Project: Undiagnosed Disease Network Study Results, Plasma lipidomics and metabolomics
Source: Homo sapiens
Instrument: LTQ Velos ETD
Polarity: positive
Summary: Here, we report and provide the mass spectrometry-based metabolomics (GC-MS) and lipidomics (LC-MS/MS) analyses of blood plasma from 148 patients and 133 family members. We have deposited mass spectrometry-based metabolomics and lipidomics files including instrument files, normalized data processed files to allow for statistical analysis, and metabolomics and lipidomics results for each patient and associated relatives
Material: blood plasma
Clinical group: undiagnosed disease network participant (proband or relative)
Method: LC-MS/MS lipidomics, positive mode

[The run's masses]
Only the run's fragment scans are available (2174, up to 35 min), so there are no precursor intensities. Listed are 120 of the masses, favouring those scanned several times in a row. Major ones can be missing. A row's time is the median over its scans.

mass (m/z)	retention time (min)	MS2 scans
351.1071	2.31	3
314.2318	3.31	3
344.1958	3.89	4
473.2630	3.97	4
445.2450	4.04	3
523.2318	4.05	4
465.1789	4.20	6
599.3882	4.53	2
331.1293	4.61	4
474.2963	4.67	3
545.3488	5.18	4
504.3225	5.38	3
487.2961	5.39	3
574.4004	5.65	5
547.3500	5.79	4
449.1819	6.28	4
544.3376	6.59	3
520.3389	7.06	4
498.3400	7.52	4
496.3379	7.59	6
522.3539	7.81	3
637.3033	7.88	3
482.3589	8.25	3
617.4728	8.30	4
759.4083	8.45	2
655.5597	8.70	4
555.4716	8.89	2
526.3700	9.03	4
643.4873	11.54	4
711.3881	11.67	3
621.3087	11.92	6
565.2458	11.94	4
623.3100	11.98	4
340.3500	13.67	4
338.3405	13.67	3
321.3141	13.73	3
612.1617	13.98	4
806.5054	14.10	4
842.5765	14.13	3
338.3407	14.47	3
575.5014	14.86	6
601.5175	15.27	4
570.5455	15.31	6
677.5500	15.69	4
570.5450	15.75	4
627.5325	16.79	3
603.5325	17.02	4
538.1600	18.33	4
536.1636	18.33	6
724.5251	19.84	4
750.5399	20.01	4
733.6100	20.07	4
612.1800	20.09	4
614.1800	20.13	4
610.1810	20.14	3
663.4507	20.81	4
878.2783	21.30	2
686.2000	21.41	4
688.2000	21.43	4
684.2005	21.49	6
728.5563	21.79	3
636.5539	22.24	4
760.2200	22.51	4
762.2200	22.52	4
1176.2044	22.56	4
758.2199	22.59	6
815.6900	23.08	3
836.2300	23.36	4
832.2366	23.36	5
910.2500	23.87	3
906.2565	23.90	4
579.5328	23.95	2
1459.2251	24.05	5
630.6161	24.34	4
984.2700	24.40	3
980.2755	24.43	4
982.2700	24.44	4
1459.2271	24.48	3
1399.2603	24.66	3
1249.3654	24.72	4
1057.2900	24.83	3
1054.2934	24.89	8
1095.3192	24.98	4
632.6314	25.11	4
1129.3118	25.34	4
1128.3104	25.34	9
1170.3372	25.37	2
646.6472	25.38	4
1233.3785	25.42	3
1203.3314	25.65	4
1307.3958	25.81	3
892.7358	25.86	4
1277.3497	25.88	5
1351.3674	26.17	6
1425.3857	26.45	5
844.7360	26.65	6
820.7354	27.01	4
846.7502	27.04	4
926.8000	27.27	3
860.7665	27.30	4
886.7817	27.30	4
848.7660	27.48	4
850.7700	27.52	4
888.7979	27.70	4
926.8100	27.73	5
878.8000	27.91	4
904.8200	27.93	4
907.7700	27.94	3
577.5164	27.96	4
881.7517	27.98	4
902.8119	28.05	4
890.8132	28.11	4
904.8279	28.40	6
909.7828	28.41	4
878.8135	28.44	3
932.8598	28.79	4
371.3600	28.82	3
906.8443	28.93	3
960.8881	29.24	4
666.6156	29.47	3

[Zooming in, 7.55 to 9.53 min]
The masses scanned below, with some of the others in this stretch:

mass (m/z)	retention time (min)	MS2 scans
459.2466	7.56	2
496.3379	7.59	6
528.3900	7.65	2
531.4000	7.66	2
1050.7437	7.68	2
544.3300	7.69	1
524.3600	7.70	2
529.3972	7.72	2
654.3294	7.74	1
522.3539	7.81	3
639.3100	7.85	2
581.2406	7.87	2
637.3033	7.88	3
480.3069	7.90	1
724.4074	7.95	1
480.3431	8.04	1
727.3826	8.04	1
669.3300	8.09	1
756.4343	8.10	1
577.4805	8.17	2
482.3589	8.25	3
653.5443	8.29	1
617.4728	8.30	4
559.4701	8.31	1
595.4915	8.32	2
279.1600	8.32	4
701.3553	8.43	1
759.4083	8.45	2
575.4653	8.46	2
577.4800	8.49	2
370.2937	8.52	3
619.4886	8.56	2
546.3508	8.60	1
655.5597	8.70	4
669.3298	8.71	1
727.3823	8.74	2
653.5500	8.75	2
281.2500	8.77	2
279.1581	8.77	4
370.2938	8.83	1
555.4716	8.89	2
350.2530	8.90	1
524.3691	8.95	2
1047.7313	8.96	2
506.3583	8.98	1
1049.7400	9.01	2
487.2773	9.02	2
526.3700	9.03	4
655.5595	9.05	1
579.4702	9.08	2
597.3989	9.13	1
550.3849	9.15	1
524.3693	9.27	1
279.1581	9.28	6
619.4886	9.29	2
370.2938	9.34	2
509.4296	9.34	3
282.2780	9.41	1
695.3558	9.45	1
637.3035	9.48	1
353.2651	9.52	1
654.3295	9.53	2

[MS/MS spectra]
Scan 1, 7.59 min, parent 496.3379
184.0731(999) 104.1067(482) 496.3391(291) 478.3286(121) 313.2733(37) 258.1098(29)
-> Lipid: LPC 16:0 (C24H50NO7P, [M+H]+).
Assigned peaks:
  104.1067 C5H14NO+
  184.0731 C5H15NO4P+
  478.3286 C24H49NO6P+ loss of H2O
  496.3391 C24H51NO7P+ (precursor)

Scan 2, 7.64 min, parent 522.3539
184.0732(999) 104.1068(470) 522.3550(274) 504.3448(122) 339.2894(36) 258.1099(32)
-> Lipid: LPC 18:1 (C26H52NO7P, [M+H]+).
Assigned peaks:
  104.1068 C5H14NO+
  184.0732 C5H15NO4P+
  504.3448 C26H51NO6P+ loss of H2O
  522.3550 C26H53NO7P+ (precursor)

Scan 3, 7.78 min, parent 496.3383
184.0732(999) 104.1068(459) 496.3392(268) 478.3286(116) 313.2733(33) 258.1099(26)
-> LPC 16:0, C24H50NO7P, [M+H]+; lysophosphatidylcholine by its class-specific fragments.
Assigned peaks:
  104.1068 C5H14NO+
  184.0732 C5H15NO4P+
  478.3286 C24H49NO6P+ loss of H2O
  496.3392 C24H51NO7P+ (precursor)

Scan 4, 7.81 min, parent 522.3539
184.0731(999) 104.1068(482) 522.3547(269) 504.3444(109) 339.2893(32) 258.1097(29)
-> lysophosphatidylcholine; LPC 18:1; C26H52NO7P; [M+H]+.
Assigned peaks:
  104.1068 C5H14NO+
  184.0731 C5H15NO4P+
  504.3444 C26H51NO6P+ loss of H2O
  522.3547 C26H53NO7P+ (precursor)

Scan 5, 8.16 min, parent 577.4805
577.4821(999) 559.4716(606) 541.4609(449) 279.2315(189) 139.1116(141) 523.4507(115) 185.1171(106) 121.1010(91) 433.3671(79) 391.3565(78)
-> Composition C36H65O5+; not identified further.
Assigned peaks:
  121.1010 C9H13+
  139.1116 C9H15O+
  185.1171 C10H17O3+
  279.2315 C18H31O2+
  391.3565 C26H47O2+ loss of C10H18O3
  433.3671 C28H49O3+ loss of C8H16O2
  523.4507 C36H59O2+ loss of 3 H2O
  541.4609 C36H61O3+ loss of 2 H2O
  559.4716 C36H63O4+ loss of H2O
  577.4821 C36H65O5+ (precursor)

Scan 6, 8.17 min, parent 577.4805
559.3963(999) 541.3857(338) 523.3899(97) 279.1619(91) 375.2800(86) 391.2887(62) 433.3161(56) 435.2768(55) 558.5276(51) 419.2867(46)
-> Composition C36H65O5+; not identified further. This scan alone may not settle the call. Much of the strong signal is not assigned to this ion.

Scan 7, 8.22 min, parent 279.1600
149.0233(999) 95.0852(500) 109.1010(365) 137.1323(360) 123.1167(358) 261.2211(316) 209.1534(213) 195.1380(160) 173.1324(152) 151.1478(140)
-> Fragments with one fitting formula: 173.1324 C13H17+, 151.1478 C11H19+, 137.1323 C10H17+, 123.1167 C9H15+, 109.1010 C8H13+, 95.0852 C7H11+. Formula candidates: C13H27O4S+ 0.13. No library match.

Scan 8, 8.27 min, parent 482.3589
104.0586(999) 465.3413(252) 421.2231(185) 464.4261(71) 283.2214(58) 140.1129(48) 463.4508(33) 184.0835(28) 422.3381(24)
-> Composition C24H53NO6P+; not identified further. This scan alone may not settle the call.

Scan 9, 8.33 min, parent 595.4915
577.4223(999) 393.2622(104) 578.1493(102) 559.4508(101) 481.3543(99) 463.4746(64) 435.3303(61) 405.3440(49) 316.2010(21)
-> Best ion formula, uncertain: C36H67O6+. This ion alone may not settle the call. Much of the strong signal is not assigned to this ion.

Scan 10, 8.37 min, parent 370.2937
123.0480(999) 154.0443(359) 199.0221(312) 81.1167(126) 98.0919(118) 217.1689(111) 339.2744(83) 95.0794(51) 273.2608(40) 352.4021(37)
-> Best ion formula, uncertain: C21H40NO4+. This scan alone may not settle the call. Much of the strong signal is not assigned to this ion.

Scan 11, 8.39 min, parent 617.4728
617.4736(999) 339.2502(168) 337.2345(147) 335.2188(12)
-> Best ion formula, uncertain: C36H66NaO6+.
Assigned peaks:
  335.2188 C18H32NaO4+
  337.2345 C18H34NaO4+
  339.2502 C18H36NaO4+
  617.4736 C36H66NaO6+ (precursor)

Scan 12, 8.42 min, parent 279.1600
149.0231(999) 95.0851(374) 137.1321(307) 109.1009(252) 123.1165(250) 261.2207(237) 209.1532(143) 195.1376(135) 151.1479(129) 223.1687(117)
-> Fragments with one fitting formula: 151.1479 C11H19+, 137.1321 C10H17+, 123.1165 C9H15+, 109.1009 C8H13+, 95.0851 C7H11+. Formula candidates: C13H27O4S+ 0.18. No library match.

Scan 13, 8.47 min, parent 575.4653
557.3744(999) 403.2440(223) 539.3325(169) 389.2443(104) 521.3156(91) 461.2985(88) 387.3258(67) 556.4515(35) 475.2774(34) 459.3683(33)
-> Composition C36H63O5+; not identified further. This scan alone may not settle the call. Much of the strong signal is not assigned to this ion.

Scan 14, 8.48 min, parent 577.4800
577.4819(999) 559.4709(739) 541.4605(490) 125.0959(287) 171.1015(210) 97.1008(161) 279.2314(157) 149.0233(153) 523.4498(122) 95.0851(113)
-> Composition C36H65O5+; not identified further.
Assigned peaks:
  95.0851 C7H11+
  97.1008 C7H13+
  125.0959 C8H13O+
  149.0233 C8H5O3+
  171.1015 C9H15O3+
  279.2314 C18H31O2+
  523.4498 C36H59O2+ loss of 3 H2O
  541.4605 C36H61O3+ loss of 2 H2O
  559.4709 C36H63O4+ loss of H2O
  577.4819 C36H65O5+ (precursor)

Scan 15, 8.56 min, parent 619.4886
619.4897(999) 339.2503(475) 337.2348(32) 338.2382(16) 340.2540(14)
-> Best ion formula, uncertain: C36H68NaO6+.
Assigned peaks:
  337.2348 C18H34NaO4+
  339.2503 C18H36NaO4+
  619.4897 C36H68NaO6+ (precursor)

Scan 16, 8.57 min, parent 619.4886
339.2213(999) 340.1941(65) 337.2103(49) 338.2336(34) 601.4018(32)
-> Best ion formula, uncertain: C36H68NaO6+. This scan alone may not settle the call. Much of the strong signal is not assigned to this ion.

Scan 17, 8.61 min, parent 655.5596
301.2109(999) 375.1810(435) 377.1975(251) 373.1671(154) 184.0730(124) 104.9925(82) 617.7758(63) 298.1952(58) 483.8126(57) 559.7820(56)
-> Best ion formula, uncertain: C38H75N2O6+. This scan alone may not settle the call.
Assigned peaks:
  301.2109 C15H29N2O4+

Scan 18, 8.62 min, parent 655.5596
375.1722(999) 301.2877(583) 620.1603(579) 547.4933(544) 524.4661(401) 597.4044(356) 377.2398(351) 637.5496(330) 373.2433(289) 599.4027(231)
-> Best ion formula, uncertain: C38H75N2O6+. This scan alone may not settle the call.

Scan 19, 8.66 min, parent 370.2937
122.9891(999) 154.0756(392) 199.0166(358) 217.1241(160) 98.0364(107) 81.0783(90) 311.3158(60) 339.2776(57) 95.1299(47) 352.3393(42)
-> Best ion formula, uncertain: C21H40NO4+. This scan alone may not settle the call. Much of the strong signal is not assigned to this ion.

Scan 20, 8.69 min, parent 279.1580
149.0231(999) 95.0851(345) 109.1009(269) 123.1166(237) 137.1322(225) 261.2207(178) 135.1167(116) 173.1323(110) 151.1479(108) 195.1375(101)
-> Likely formula C16H22O4 ([M+H]+, ion C16H23O4+). This scan alone may not settle the call.
Ranked candidates for C16H22O4 [M+H]+:
  0.18 Dibutyl phthalate, CCCCOC(=O)c1ccccc1C(=O)OCCCC
  0.10 Diisobutyl phthalate, CC(C)COC(=O)c1ccccc1C(=O)OCC(C)C
  0.05 MEHP, CCCCC(CC)COC(=O)c1ccccc1C(=O)O
  0.04 Octyl hydrogen phthalate, CCCCCCCCOC(=O)c1ccccc1C(=O)O
  0.63 none of these
Assigned peaks:
  95.0851 C7H11+ loss of C9H12O4
  109.1009 C8H13+ loss of C8H10O4
  123.1166 C9H15+ loss of C7H8O4
  135.1167 C10H15+ loss of C6H8O4
  137.1322 C10H17+ loss of C6H6O4
  149.0231 C8H5O3+ loss of C8H18O
  151.1479 C11H19+ loss of C5H4O4
  173.1323 C13H17+ loss of C3H6O4
  195.1375 C12H19O2+ loss of C4H4O2

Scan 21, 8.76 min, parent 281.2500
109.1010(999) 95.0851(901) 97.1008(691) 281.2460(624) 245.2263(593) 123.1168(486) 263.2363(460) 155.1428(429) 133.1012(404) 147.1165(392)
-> No confident formula. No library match.

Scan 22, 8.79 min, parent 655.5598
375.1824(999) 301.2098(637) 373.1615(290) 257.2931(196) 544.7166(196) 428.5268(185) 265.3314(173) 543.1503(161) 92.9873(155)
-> Best ion formula, uncertain: C38H75N2O6+. This scan alone may not settle the call.

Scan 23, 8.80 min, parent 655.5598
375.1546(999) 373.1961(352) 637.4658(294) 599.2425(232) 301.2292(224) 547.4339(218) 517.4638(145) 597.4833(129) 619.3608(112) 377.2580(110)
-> Best ion formula, uncertain: C38H75N2O6+. This scan alone may not settle the call.

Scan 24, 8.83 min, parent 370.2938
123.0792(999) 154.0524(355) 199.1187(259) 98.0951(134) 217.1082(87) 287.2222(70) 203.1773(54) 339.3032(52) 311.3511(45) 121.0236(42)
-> Best ion formula, uncertain: C21H40NO4+.
Assigned peaks:
  123.0792 C8H11O+
  287.2222 C16H31O4+ loss of C5H9N

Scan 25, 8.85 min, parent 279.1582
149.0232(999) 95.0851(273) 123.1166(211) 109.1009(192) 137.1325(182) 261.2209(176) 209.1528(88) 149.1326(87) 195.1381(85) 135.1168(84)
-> Likely formula C16H22O4 ([M+H]+, ion C16H23O4+).
Assigned peaks:
  95.0851 C7H11+ loss of C9H12O4
  109.1009 C8H13+ loss of C8H10O4
  123.1166 C9H15+ loss of C7H8O4
  135.1168 C10H15+ loss of C6H8O4
  137.1325 C10H17+ loss of C6H6O4
  149.0232 C8H5O3+ loss of C8H18O
  149.1326 C11H17+ loss of C5H6O4
  195.1381 C12H19O2+ loss of C4H4O2
  209.1528 C13H21O2+ loss of C3H2O2

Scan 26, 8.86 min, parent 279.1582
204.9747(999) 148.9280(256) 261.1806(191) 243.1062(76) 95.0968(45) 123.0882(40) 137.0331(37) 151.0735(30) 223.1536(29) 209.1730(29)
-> Composition C16H23O4+; not identified further. This scan alone may not settle the call. Much of the strong signal is not assigned to this ion.

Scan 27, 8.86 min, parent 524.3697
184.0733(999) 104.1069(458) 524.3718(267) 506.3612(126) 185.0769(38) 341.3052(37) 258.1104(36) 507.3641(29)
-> Fragments are those of a lysophosphatidylcholine. Mass fits LPC 18:0, C26H54NO7P, as [M+H]+.
Assigned peaks:
  104.1069 C5H14NO+
  184.0733 C5H15NO4P+
  506.3612 C26H53NO6P+ loss of H2O
  524.3718 C26H55NO7P+ (precursor)

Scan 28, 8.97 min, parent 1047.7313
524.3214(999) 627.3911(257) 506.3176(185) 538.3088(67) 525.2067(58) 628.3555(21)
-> Comes out with scan 27, and together they fit one molecule, C26H54NO7P, as [M+H]+ there and [2M+H]+ here. The ion is then C52H109N2O14P2+.

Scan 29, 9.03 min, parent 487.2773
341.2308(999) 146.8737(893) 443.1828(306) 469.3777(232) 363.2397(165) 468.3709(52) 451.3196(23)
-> Best ion formula, uncertain: C23H45NaO7P+. This scan alone may not settle the call.

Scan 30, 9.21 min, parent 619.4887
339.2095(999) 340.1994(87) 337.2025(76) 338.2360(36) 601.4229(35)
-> Best ion formula, uncertain: C36H68NaO6+.

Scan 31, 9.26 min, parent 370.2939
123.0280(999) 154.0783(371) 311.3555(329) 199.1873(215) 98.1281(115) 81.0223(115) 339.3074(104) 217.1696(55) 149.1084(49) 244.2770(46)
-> Best ion formula, uncertain: C21H40NO4+. This scan alone may not settle the call. Much of the strong signal is not assigned to this ion.

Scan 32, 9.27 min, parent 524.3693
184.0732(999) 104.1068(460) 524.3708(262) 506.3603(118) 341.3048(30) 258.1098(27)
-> Fragments are those of a lysophosphatidylcholine. Mass fits LPC 18:0, C26H54NO7P, as [M+H]+. The spectrum gives chain length, not branching or attachment site.
Assigned peaks:
  104.1068 C5H14NO+
  184.0732 C5H15NO4P+
  506.3603 C26H53NO6P+ loss of H2O
  524.3708 C26H55NO7P+ (precursor)

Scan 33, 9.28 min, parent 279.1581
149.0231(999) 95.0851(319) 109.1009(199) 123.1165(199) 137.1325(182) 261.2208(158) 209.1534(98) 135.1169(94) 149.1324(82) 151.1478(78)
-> Likely formula C16H22O4 ([M+H]+, ion C16H23O4+). This scan alone may not settle the call.
Ranked candidates for C16H22O4 [M+H]+:
  0.14 Dibutyl phthalate, CCCCOC(=O)c1ccccc1C(=O)OCCCC
  0.03 Octyl hydrogen phthalate, CCCCCCCCOC(=O)c1ccccc1C(=O)O
  0.83 none of these
Assigned peaks:
  95.0851 C7H11+ loss of C9H12O4
  109.1009 C8H13+ loss of C8H10O4
  123.1165 C9H15+ loss of C7H8O4
  135.1169 C10H15+ loss of C6H8O4
  137.1325 C10H17+ loss of C6H6O4
  149.0231 C8H5O3+ loss of C8H18O
  149.1324 C11H17+ loss of C5H6O4
  151.1478 C11H19+ loss of C5H4O4
  209.1534 C13H21O2+ loss of C3H2O2

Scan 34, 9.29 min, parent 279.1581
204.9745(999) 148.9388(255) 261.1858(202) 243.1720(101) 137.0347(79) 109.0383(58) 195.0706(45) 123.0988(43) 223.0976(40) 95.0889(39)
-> Composition C16H23O4+; not identified further. This scan alone may not settle the call. Much of the strong signal is not assigned to this ion.

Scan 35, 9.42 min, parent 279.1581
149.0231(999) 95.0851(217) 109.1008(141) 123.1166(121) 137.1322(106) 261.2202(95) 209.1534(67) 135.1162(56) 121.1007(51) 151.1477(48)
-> Likely formula C16H22O4 ([M+H]+, ion C16H23O4+).
Assigned peaks:
  95.0851 C7H11+ loss of C9H12O4
  109.1008 C8H13+ loss of C8H10O4
  121.1007 C9H13+ loss of C7H10O4
  123.1166 C9H15+ loss of C7H8O4
  135.1162 C10H15+ loss of C6H8O4
  137.1322 C10H17+ loss of C6H6O4
  149.0231 C8H5O3+ loss of C8H18O
  151.1477 C11H19+ loss of C5H4O4
  209.1534 C13H21O2+ loss of C3H2O2

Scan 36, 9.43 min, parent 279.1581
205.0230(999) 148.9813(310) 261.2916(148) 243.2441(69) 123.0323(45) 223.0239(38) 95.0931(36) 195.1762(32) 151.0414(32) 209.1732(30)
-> Composition C16H23O4+; not identified further. This scan alone may not settle the call. Much of the strong signal is not assigned to this ion.

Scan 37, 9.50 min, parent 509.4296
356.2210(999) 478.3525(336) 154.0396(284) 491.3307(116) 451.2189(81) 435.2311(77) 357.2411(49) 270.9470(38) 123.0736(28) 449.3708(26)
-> Best ion formula, uncertain: C30H57N2O4+. This scan alone may not settle the call.

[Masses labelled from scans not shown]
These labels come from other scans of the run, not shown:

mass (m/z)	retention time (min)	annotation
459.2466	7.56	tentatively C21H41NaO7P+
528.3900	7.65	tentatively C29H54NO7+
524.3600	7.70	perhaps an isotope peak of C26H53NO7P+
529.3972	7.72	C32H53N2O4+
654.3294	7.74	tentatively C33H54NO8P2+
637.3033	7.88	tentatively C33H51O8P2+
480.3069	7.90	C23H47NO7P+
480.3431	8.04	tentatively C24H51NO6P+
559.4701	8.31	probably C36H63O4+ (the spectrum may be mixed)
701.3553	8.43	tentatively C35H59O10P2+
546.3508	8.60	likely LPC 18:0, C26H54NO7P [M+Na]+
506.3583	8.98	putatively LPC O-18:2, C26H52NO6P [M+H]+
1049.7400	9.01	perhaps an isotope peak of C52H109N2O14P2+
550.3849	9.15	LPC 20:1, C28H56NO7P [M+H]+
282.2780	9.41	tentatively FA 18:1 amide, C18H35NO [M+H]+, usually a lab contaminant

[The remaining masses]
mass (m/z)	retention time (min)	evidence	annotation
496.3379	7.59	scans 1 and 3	LPC 16:0, C24H50NO7P [M+H]+
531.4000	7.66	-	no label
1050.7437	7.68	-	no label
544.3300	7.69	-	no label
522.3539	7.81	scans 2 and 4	LPC 18:1, C26H52NO7P [M+H]+
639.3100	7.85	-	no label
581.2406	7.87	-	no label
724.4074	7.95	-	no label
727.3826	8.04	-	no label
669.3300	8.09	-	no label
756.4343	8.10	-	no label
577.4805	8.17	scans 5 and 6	C36H65O5+
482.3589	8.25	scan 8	probably C24H53NO6P+
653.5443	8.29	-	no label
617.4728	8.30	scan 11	tentatively C36H66NaO6+
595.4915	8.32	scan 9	tentatively C36H67O6+ (the spectrum may be mixed)
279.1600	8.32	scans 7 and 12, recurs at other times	no label (perhaps background, or a peak's tail)
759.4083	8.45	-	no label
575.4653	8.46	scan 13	probably C36H63O5+ (the spectrum may be mixed)
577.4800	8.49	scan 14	C36H65O5+
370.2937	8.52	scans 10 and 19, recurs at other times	tentatively C21H40NO4+ (the spectrum may be mixed) (perhaps background, or a peak's tail)
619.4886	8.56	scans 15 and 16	tentatively C36H68NaO6+
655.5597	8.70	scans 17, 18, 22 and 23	tentatively C38H75N2O6+
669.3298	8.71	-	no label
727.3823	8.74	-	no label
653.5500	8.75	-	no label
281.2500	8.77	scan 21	no label
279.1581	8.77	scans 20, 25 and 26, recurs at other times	probably C16H22O4 [M+H]+ (perhaps background, or a peak's tail)
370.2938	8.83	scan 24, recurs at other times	tentatively C21H40NO4+ (perhaps background, or a peak's tail)
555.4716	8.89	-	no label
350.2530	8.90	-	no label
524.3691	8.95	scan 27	LPC 18:0, C26H54NO7P [M+H]+
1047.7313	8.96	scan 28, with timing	probably [2M+H]+ of the molecule that gives 524.3691 (LPC 18:0)
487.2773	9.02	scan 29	tentatively C23H45NaO7P+
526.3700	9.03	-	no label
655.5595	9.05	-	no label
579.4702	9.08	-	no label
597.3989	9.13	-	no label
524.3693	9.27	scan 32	LPC 18:0, C26H54NO7P [M+H]+
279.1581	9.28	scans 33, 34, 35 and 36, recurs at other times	probably C16H22O4 [M+H]+ (perhaps background, or a peak's tail)
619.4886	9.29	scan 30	tentatively C36H68NaO6+
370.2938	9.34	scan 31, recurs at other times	tentatively C21H40NO4+ (the spectrum may be mixed) (perhaps background, or a peak's tail)
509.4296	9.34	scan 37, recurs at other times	tentatively C30H57N2O4+ (perhaps background, or a peak's tail)
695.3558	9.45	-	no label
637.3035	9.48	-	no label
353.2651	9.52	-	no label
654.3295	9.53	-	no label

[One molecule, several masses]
- At 8.95 min, 2 masses probably come from one molecule, LPC 18:0 (C26H54NO7P): 524.3691 [M+H]+ and 1047.7313 [2M+H]+.